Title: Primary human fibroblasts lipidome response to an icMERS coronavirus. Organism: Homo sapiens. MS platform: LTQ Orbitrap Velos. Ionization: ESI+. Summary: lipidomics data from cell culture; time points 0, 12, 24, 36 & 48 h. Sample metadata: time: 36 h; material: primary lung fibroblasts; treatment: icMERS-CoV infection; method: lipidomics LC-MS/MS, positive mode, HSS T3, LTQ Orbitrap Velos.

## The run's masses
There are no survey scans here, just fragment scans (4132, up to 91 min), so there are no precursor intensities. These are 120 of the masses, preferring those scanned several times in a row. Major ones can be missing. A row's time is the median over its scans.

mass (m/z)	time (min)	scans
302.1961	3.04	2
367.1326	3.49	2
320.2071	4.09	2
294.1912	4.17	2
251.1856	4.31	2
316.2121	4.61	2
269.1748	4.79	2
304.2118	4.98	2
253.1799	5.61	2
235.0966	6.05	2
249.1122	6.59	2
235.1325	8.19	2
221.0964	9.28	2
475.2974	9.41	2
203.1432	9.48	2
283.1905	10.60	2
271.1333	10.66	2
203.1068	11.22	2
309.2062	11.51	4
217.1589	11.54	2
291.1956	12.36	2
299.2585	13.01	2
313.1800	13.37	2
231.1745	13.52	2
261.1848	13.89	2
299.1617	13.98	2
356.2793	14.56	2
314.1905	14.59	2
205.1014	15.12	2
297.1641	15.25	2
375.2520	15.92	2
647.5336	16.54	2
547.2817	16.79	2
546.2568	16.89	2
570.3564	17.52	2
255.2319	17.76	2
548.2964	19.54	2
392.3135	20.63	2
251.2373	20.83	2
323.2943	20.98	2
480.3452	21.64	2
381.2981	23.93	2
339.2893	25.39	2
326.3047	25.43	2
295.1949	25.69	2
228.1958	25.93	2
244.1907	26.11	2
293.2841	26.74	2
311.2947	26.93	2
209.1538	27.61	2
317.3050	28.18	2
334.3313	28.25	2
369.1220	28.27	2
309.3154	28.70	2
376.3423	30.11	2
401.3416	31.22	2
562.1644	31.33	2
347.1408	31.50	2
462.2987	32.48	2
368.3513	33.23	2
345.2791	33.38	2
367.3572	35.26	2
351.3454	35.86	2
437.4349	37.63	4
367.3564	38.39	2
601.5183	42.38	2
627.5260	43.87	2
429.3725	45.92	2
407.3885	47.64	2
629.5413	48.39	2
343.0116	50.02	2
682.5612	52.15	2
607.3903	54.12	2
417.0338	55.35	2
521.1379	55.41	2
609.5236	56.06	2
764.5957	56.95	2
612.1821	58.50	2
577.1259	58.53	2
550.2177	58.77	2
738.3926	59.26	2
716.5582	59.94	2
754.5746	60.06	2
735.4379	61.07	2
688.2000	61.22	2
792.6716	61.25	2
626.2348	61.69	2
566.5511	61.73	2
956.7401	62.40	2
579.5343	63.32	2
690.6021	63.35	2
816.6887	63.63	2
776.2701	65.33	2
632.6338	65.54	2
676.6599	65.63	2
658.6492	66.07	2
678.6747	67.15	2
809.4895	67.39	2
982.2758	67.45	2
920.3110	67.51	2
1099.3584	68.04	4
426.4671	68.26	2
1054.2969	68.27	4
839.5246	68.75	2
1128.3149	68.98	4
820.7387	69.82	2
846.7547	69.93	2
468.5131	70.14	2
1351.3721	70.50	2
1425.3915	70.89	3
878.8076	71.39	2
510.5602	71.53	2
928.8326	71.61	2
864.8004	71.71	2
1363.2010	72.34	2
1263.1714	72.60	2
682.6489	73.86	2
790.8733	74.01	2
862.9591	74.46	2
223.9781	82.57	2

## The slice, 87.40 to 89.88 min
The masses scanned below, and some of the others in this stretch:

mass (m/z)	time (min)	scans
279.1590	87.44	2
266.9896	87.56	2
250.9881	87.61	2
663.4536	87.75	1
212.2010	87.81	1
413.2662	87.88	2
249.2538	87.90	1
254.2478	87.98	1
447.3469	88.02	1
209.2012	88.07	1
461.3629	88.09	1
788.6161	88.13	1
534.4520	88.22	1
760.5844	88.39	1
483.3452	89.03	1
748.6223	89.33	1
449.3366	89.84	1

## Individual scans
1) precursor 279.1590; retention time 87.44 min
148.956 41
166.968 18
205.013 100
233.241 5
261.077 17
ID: The ion is C16H23O4+. A better scan would help confirm this. Some main peaks are unassigned, so the spectrum may be mixed.

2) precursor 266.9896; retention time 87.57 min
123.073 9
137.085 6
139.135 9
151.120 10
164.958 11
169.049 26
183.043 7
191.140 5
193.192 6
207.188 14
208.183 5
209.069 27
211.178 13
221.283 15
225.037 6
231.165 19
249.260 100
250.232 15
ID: Reads as inorganic or metal-containing ion. A better scan would help confirm this.

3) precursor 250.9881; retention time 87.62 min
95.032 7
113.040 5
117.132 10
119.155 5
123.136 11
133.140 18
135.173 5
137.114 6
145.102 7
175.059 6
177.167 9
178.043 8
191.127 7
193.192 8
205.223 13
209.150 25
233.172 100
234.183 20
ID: Reads as inorganic or metal-containing ion. A better scan would help confirm this.

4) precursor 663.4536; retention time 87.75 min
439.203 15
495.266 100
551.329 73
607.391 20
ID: Losses from the precursor: C4H8 to 607.391. Fragment formulas: 607.391 C38H56O4P+, 551.329 C34H48O4P+, 495.266 C30H40O4P+, 439.203 C26H32O4P+. [M+H]+ of C42H63O4P, probably Tris(2,4-di-tert-butylphenyl)phosphate, CC(C)(C)c1ccc(OP(=O)(Oc2ccc(C(C)(C)C)cc2C(C)(C)C)Oc2ccc(C(C)(C)C)cc2C(C)(C)C)c(C(C)(C)C)c1. Likely class: Organic phosphoric acids and derivatives.
Chance of each structure for C42H63O4P [M+H]+: 0.80 Tris(2,4-di-tert-butylphenyl)phosphate, CC(C)(C)c1ccc(OP(=O)(Oc2ccc(C(C)(C)C)cc2C(C)(C)C)Oc2ccc(C(C)(C)C)cc2C(C)(C)C)c(C(C)(C)C)c1 | 0.04 tris(3,5-ditert-butylphenyl) phosphate, CC(C)(C)c1cc(OP(=O)(Oc2cc(C(C)(C)C)cc(C(C)(C)C)c2)Oc2cc(C(C)(C)C)cc(C(C)(C)C)c2)cc(C(C)(C)C)c1 | 0.16 other

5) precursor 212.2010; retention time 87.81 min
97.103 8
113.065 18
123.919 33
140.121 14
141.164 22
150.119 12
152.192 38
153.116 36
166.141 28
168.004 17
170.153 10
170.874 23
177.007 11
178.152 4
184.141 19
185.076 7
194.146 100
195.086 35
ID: Losses from the precursor: C3H6 to 170.153. Peaks explained: 170.153 C10H20NO+, 141.164 C10H21+. Best ion formula, uncertain: C13H26NO+. Some main peaks are unassigned, so the spectrum may be mixed.

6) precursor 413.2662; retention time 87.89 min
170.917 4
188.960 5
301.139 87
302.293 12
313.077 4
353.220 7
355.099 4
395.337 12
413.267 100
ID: Best ion formula, uncertain: C24H38NaO4+.

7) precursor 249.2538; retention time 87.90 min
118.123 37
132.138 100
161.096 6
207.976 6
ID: By mass alone: 132.138 C7H18NO+, 118.123 C6H16NO+.

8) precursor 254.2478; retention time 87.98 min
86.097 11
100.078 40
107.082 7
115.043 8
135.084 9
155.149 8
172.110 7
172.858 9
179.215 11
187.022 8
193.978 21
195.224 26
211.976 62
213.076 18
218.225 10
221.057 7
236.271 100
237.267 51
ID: Best ion formula, uncertain: C16H32NO+. A better scan would help confirm this. Some main peaks are unassigned, so the spectrum may be mixed.

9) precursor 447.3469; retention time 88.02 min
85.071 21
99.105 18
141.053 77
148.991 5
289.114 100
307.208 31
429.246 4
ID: Best ion formula, uncertain: C28H47O4+. A better scan would help confirm this. Some main peaks are unassigned, so the spectrum may be mixed.

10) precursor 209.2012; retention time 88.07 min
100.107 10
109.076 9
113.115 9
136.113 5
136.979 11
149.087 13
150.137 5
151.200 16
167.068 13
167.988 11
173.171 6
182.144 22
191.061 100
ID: The ion is C13H25N2+. A better scan would help confirm this. Some main peaks are unassigned, so the spectrum may be mixed.

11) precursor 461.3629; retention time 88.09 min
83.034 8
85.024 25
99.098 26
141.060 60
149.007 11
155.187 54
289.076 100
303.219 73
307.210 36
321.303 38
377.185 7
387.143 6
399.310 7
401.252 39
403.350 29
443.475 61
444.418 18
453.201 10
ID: The ion is C29H49O4+. A better scan would help confirm this. Some main peaks are unassigned, so the spectrum may be mixed.

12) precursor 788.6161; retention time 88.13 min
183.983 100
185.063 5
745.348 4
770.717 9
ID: Best ion formula, uncertain: C44H87NO8P+. Some main peaks are unassigned, so the spectrum may be mixed.

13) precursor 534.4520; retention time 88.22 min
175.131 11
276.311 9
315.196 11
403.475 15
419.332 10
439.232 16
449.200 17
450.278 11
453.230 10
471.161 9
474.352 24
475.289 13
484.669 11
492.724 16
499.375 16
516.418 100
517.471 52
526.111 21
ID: Best ion formula, uncertain: C33H60NO4+.

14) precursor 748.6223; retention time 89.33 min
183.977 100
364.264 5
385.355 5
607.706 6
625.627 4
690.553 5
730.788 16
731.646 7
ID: Best ion formula, uncertain: C42H87NO7P+.

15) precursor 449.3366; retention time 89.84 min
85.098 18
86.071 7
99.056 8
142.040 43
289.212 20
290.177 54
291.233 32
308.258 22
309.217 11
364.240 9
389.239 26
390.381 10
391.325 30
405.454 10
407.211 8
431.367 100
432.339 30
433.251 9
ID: By mass alone: 99.056 C4H7N2O+, 86.071 C3H8N3+.

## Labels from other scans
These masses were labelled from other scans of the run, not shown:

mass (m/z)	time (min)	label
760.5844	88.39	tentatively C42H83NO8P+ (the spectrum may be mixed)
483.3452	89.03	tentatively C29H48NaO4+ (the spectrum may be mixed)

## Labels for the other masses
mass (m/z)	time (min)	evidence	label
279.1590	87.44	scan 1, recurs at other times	probably C16H23O4+ (the spectrum may be mixed) (perhaps background, or a peak's tail)
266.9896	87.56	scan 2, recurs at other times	probably an inorganic or metal-containing ion (perhaps background, or a peak's tail)
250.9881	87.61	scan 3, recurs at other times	probably an inorganic or metal-containing ion (perhaps background, or a peak's tail)
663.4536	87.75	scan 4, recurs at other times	likely Tris(2,4-di-tert-butylphenyl)phosphate, C42H63O4P [M+H]+, usually a lab contaminant (perhaps background, or a peak's tail)
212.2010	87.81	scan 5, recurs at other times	tentatively C13H26NO+ (the spectrum may be mixed) (perhaps background, or a peak's tail)
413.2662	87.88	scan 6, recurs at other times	tentatively C24H38NaO4+ (perhaps background, or a peak's tail)
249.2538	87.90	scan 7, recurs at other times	no label (perhaps background, or a peak's tail)
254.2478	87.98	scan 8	tentatively C16H32NO+ (the spectrum may be mixed)
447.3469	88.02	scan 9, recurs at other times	tentatively C28H47O4+ (the spectrum may be mixed) (perhaps background, or a peak's tail)
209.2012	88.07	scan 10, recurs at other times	probably C13H25N2+ (the spectrum may be mixed) (perhaps background, or a peak's tail)
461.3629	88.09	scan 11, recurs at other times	probably C29H49O4+ (the spectrum may be mixed) (perhaps background, or a peak's tail)
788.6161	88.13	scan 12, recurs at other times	tentatively C44H87NO8P+ (the spectrum may be mixed) (perhaps background, or a peak's tail)
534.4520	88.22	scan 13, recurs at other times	tentatively C33H60NO4+ (perhaps background, or a peak's tail)
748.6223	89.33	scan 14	tentatively C42H87NO7P+
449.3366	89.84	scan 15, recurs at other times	no label (perhaps background, or a peak's tail)